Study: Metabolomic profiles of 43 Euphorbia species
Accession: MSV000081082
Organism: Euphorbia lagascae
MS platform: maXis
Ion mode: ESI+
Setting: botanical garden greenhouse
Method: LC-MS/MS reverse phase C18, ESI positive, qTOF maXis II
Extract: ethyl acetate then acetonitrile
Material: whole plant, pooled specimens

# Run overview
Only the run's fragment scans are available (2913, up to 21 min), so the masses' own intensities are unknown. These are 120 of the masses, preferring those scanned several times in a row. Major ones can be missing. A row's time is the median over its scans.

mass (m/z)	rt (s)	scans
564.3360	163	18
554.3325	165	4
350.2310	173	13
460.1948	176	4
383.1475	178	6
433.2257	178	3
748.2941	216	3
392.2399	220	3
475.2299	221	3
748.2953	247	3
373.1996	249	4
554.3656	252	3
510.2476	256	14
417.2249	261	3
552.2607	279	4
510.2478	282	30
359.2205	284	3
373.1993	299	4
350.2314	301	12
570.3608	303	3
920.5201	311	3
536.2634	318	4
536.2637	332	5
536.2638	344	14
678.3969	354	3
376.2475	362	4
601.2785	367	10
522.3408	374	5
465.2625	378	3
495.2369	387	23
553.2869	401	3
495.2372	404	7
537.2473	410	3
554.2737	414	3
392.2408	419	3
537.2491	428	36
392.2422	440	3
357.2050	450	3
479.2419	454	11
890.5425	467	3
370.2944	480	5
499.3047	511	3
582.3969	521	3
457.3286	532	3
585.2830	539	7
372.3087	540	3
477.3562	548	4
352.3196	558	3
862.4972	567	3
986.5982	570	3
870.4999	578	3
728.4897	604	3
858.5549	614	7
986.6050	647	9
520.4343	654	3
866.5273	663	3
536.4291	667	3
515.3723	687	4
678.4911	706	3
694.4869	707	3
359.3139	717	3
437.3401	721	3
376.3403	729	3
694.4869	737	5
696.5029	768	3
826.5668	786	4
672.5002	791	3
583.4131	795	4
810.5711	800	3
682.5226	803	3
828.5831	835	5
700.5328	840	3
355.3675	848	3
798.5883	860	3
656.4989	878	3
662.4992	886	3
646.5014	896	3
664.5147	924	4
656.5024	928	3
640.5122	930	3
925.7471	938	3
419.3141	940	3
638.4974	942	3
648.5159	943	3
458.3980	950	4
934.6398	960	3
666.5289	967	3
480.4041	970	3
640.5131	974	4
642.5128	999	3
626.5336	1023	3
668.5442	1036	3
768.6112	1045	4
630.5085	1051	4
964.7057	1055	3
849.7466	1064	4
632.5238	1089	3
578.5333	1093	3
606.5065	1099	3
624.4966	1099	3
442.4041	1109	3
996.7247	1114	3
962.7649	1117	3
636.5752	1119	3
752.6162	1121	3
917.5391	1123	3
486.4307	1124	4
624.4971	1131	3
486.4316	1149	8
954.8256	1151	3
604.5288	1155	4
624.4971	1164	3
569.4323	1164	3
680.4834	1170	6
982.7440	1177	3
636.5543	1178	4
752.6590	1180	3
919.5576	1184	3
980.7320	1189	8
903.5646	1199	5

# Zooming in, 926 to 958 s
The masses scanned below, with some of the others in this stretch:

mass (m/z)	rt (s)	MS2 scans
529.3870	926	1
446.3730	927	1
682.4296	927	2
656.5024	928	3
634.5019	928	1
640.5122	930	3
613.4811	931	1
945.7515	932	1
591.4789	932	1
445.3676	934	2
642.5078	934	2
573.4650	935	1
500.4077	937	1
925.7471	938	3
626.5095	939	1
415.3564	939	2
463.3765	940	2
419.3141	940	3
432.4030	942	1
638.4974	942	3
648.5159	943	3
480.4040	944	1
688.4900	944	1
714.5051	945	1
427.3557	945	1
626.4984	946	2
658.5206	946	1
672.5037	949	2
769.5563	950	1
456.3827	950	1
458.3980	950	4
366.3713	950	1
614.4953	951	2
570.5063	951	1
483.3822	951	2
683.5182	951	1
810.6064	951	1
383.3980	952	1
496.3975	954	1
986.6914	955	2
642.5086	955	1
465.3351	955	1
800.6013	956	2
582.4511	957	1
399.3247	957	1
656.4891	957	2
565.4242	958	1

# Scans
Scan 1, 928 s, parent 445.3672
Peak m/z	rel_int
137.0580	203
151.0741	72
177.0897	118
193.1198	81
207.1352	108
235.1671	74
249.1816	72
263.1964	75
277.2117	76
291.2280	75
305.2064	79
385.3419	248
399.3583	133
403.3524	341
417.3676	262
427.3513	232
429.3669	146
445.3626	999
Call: Composition C29H49O3+; not identified further. Likely class: Prenol lipids.
Peak formulas, by exact mass:
137.0580 C8H9O2+
151.0741 C9H11O2+
177.0897 C11H13O2+
193.1198 C12H17O2+
207.1352 C13H19O2+
235.1671 C15H23O2+
249.1816 C16H25O2+
291.2280 C19H31O2+
385.3419 C27H45O+ (loss of C2H4O2)
399.3583 C28H47O+ (loss of CH2O2)
403.3524 C27H47O2+ (loss of C2H2O)
417.3676 C28H49O2+ (loss of CO)
427.3513 C29H47O2+ (loss of H2O)
445.3626 precursor

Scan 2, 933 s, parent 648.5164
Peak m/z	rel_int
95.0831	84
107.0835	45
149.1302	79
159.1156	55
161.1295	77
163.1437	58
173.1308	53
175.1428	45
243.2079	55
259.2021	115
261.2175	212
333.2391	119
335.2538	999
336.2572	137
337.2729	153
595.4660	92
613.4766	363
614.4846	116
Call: Ion formula probably C39H70NO6+.
Peak formulas, by exact mass:
159.1156 C12H15+
173.1308 C13H17+
243.2079 C18H27+
333.2391 C21H33O3+
335.2538 C21H35O3+
337.2729 C21H37O3+
595.4660 C39H63O4+ (loss of 2 H2O + NH3)
613.4766 C39H65O5+ (loss of H2O + NH3)
614.4846 C39H66O5+•

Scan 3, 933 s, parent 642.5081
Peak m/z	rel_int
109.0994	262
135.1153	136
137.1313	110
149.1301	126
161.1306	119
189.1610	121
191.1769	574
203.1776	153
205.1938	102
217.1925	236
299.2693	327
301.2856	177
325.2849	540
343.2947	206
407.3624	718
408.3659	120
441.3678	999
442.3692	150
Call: Likely formula C40H64O5 ([M+NH4]+, ion C40H68NO5+). Likely class: Prenol lipids.
Peak formulas, by exact mass:
109.0994 C8H13+
137.1313 C10H17+
191.1769 C14H23+
203.1776 C15H23+
205.1938 C15H25+
217.1925 C16H25+
299.2693 C22H35+
301.2856 C22H37+
325.2849 C24H37+
407.3624 C30H47+
441.3678 C30H49O2+

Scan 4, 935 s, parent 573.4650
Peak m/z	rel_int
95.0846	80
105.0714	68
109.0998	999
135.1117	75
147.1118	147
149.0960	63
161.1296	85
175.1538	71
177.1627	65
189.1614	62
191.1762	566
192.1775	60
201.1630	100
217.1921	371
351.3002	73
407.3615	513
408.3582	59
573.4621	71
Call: Fragments with one fitting formula: 109.0998 C8H13+, 95.0846 C7H11+. Formula: undetermined. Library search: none.

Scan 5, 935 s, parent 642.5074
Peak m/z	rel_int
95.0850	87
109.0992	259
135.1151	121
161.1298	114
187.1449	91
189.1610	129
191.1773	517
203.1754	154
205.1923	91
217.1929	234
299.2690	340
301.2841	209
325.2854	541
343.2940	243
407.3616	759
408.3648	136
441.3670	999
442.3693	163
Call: Likely formula C40H64O5 ([M+NH4]+, ion C40H68NO5+).

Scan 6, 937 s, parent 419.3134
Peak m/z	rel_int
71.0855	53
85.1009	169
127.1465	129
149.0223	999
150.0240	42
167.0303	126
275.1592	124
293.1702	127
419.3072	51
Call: Likely Diisononyl phthalate, CC(C)CCCCCCOC(=O)c1ccccc1C(=O)OCCCCCCC(C)C or a close isomer (C26H42O4, [M+H]+). Likely class: Benzene and substituted derivatives.
Peak formulas, by exact mass:
71.0855 C5H11+
85.1009 C6H13+
127.1465 C9H19+
149.0223 C8H5O3+

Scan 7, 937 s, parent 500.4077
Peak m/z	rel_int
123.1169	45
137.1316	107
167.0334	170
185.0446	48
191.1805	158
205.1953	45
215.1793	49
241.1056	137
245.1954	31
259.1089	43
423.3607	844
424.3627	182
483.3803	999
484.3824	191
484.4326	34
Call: Likely formula C32H50O3 ([M+NH4]+, ion C32H54NO3+).
Peak formulas, by exact mass:
123.1169 C9H15+
137.1316 C10H17+
423.3607 C30H47O+ (loss of C2H7NO2)
483.3803 C32H51O3+ (loss of NH3)

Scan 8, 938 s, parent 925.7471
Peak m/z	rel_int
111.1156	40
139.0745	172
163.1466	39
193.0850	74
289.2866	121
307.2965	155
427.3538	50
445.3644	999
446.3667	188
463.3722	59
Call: Composition C58H101O8+; not identified further.
Peak formulas, by exact mass:
111.1156 C8H15+
139.0745 C8H11O2+
193.0850 C11H13O3+
289.2866 C21H37+
307.2965 C21H39O+
427.3538 C29H47O2+
445.3644 C29H49O3+
463.3722 C29H51O4+

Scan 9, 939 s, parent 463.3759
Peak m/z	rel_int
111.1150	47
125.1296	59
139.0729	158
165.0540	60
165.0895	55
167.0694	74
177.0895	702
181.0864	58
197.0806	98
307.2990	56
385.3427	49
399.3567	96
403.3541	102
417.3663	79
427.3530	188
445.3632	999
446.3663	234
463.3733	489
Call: Likely formula C29H50O4 ([M+H]+, ion C29H51O4+).
Peak formulas, by exact mass:
111.1150 C8H15+
165.0540 C9H9O3+
165.0895 C10H13O2+
167.0694 C9H11O3+
177.0895 C11H13O2+
385.3427 C27H45O+ (loss of C2H6O3)
403.3541 C27H47O2+ (loss of C2H4O2)
427.3530 C29H47O2+ (loss of 2 H2O)
445.3632 C29H49O3+ (loss of H2O)
463.3733 precursor
Structure candidates for C29H50O4 [M+H]+, most likely first:
0.12 CC1=C(C)C(=O)C2(CCC(C)(O)CCCC(C)CCCC(C)CCCC(C)C)OC2(C)C1=O
0.11 Alpha-Tocospiro A, CC(=O)C1(O)C(C)=C(C)C(=O)C12CCC(C)(CCCC(C)CCCC(C)CCCC(C)C)O2
0.11 CC1=C(CCC(C)(O)CCCC(C)CCCC(C)CCCC(C)C)C(=O)C2(C)OC2(C)C1=O
0.05 CC(=O)C12OC(C)(CCCC(C)CCCC(C)CCCC(C)C)CCC1(O)C(=O)C(C)=C2C
0.03 CC1=C2CCC(C)(CCCC(C)CCCC(C)CCCC(C)C)OC23OC3(C)C(C)(O)C1=O
0.58 other

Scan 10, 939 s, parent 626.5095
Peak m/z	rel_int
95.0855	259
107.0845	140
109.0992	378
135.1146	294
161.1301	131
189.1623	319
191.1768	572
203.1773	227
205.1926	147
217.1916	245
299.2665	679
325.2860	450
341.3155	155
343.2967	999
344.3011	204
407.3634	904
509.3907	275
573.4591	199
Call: Fragments with one fitting formula: 107.0845 C8H11+, 95.0855 C7H11+. Formula: undetermined. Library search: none.

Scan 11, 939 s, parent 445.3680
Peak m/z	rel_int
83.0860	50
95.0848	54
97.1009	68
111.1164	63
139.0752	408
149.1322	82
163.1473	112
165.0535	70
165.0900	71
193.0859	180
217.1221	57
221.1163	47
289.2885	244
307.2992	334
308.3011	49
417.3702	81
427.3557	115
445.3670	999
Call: Composition C29H49O3+; not identified further.
Peak formulas, by exact mass:
95.0848 C7H11+
97.1009 C7H13+
111.1164 C8H15+
139.0752 C8H11O2+
163.1473 C12H19+
165.0535 C9H9O3+
165.0900 C10H13O2+
221.1163 C13H17O3+
417.3702 C28H49O2+ (loss of CO)
427.3557 C29H47O2+ (loss of H2O)
445.3670 precursor

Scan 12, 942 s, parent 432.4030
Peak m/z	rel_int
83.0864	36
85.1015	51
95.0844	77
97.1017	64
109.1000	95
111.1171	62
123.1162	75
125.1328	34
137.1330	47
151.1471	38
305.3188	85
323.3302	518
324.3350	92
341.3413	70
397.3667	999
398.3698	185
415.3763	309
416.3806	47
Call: A weak lead: MG 22:0, C25H50O4, [M+NH4]+.
Peak formulas, by exact mass:
95.0844 C7H11+
109.1000 C8H13+
123.1162 C9H15+
305.3188 C22H41+
397.3667 C25H49O3+ (loss of H2O + NH3)
415.3763 C25H51O4+ (loss of NH3)

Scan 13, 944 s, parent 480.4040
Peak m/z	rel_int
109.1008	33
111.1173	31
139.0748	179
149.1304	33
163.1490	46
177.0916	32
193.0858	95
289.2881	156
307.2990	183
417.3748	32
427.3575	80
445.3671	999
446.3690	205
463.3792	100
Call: Appears at about the same time as scan 9, and the two masses fit one molecule, C29H50O4, as [M+H]+ there and [M+NH4]+ here. The ion is then C29H54NO4+.

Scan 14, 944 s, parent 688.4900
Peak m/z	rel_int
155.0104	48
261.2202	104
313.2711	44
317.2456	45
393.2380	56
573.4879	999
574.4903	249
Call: Composition C37H71NO8P+; not identified further.

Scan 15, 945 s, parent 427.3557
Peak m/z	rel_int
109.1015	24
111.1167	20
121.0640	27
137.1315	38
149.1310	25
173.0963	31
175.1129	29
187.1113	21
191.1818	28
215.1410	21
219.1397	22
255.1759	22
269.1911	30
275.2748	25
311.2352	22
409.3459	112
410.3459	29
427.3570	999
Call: Fragments with one fitting formula: 137.1315 C10H17+, 121.0640 C8H9O+, 111.1167 C8H15+. Formula: undetermined. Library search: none.

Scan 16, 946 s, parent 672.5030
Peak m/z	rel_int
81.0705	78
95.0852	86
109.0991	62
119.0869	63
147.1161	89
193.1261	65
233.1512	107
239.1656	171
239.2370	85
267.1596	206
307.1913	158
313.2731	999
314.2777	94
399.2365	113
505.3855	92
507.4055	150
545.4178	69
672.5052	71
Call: Fragments with one fitting formula: 95.0852 C7H11+. Ranked ion formulas (unconfirmed): C37H70NO9+ 0.44. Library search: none.

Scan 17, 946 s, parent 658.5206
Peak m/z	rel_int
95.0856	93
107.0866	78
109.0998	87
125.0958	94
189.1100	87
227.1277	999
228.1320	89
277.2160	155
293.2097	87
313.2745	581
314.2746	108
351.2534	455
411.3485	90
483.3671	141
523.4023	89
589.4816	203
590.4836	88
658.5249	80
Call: Fragments with one fitting formula: 125.0958 C8H13O+, 109.0998 C8H13+, 95.0856 C7H11+. Formula: undetermined. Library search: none.

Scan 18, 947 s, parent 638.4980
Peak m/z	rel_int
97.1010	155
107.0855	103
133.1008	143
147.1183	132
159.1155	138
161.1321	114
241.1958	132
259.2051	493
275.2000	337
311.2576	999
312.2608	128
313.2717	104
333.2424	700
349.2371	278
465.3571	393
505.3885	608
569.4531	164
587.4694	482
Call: Composition C37H68NO7+; not identified further.
Peak formulas, by exact mass:
97.1010 C7H13+
107.0855 C8H11+
159.1155 C12H15+
259.2051 C18H27O+
311.2576 C22H33N+•
313.2717 C19H37O3+
333.2424 C24H31N+•
349.2371 C24H31NO+•
505.3885 C34H51NO2+•

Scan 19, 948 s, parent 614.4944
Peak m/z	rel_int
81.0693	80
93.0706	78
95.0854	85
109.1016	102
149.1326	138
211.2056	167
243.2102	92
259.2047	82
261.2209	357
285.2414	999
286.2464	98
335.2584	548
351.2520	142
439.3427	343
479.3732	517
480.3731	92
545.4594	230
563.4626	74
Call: Ion formula probably C35H68NO7+. A better scan would help confirm this.
Peak formulas, by exact mass:
81.0693 C6H9+
95.0854 C7H11+
243.2102 C18H27+
259.2047 C18H27O+
285.2414 C17H33O3+
335.2584 C24H33N+•

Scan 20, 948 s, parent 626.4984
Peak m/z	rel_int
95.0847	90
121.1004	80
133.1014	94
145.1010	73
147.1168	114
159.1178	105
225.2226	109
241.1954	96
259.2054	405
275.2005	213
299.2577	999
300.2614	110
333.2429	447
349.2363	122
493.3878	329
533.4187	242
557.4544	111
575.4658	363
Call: Ion formula probably C36H68NO7+.
Peak formulas, by exact mass:
95.0847 C7H11+
145.1010 C11H13+
299.2577 C21H33N+•
333.2429 C24H31N+•
533.4187 C33H57O5+

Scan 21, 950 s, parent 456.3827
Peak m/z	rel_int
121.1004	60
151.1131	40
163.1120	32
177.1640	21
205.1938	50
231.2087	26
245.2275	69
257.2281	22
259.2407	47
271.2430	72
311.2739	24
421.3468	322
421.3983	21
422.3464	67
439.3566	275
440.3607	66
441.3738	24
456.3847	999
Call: Formula: undetermined. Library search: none.

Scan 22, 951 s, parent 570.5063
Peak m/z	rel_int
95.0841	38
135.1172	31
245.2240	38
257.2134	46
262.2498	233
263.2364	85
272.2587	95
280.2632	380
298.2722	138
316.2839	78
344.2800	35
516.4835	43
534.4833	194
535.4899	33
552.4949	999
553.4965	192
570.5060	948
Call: Likely formula C34H67NO5 ([M+H]+, ion C34H68NO5+).
Peak formulas, by exact mass:
262.2498 C18H32N+
263.2364 C18H31O+
298.2722 C18H36NO2+
316.2839 C18H38NO3+
534.4833 C34H64NO3+ (loss of 2 H2O)
552.4949 C34H66NO4+ (loss of H2O)
570.5060 precursor

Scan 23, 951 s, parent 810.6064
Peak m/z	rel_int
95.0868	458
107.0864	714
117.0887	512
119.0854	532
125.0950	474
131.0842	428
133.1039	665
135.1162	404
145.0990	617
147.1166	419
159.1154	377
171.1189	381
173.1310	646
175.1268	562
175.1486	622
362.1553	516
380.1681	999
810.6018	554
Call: Ion formula probably C46H84NO10+.
Peak formulas, by exact mass:
119.0854 C9H11+
125.0950 C8H13O+
131.0842 C10H11+
159.1154 C12H15+
173.1310 C13H17+
362.1553 C19H24NO6+
380.1681 C19H26NO7+
810.6018 precursor

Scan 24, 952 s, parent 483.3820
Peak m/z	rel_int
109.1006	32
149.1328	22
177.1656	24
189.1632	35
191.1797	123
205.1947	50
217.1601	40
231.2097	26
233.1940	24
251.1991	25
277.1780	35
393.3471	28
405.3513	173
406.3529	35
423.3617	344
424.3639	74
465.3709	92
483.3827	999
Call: Neutral losses: H2O to 465.3709. Fragments with one fitting formula: 109.1006 C8H13+. Formula: undetermined. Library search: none.

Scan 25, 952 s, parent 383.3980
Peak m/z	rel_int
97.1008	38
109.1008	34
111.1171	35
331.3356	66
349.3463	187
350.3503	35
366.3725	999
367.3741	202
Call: Composition C24H51N2O+; not identified further. This ion alone may not settle the call.

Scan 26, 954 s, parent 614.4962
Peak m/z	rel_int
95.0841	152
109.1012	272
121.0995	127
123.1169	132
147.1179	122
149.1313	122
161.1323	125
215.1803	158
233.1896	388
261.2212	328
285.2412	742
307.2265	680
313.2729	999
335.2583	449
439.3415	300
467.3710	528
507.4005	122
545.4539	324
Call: Composition C35H68NO7+; not identified further.
Peak formulas, by exact mass:
95.0841 C7H11+
109.1012 C8H13+
123.1169 C9H15+
285.2412 C17H33O3+
307.2265 C22H29N+•
313.2729 C19H37O3+
335.2583 C24H33N+•
467.3710 C28H51O5+

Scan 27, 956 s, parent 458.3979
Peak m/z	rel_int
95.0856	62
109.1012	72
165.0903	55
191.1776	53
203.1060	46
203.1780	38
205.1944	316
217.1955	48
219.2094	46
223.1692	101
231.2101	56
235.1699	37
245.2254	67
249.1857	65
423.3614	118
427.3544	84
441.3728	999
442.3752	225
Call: Composition C30H52NO2+; not identified further.

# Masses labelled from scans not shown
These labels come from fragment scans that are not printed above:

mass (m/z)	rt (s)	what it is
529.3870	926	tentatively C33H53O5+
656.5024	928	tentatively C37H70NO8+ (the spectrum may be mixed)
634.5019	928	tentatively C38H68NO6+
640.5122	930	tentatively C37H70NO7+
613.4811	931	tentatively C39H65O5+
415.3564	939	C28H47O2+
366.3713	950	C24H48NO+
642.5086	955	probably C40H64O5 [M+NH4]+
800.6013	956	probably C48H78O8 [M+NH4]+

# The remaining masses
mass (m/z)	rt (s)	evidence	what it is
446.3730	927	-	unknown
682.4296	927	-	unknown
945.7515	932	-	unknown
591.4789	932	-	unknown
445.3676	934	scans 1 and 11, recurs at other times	C29H49O3+ (perhaps background, or a peak's tail)
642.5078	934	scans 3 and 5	probably C40H64O5 [M+NH4]+
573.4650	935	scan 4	unknown
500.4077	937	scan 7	probably C32H50O3 [M+NH4]+
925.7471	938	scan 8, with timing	probably [2M+H]+ of the molecule that gives 463.3765 (C29H50O4)
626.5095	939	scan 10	unknown
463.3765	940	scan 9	probably C29H50O4 [M+H]+
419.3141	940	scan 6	likely Diisononyl phthalate or an isomer, C26H42O4 [M+H]+, usually a lab contaminant
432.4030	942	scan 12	tentatively MG 22:0, C25H50O4 [M+NH4]+
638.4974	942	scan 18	C37H68NO7+
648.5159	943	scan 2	tentatively C39H70NO6+
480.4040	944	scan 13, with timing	probably [M+NH4]+ of the molecule that gives 463.3765 (C29H50O4)
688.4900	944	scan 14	probably C37H71NO8P+
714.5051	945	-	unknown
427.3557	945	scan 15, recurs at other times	unknown (perhaps background, or a peak's tail)
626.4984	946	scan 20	tentatively C36H68NO7+
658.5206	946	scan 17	unknown
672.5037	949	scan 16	unknown
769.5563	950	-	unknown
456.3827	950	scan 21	unknown
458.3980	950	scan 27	probably C30H52NO2+
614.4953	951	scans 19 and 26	tentatively C35H68NO7+
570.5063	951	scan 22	probably C34H67NO5 [M+H]+
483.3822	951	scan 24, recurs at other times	unknown (perhaps background, or a peak's tail)
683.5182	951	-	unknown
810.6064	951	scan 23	tentatively C46H84NO10+
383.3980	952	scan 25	probably C24H51N2O+
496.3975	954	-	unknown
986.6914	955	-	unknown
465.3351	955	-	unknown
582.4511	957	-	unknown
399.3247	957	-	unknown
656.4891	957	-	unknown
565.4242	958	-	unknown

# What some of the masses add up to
- At 940 s, 3 masses probably come from one molecule, C29H50O4: 463.3765 [M+H]+, 480.4040 [M+NH4]+ and 925.7471 [2M+H]+.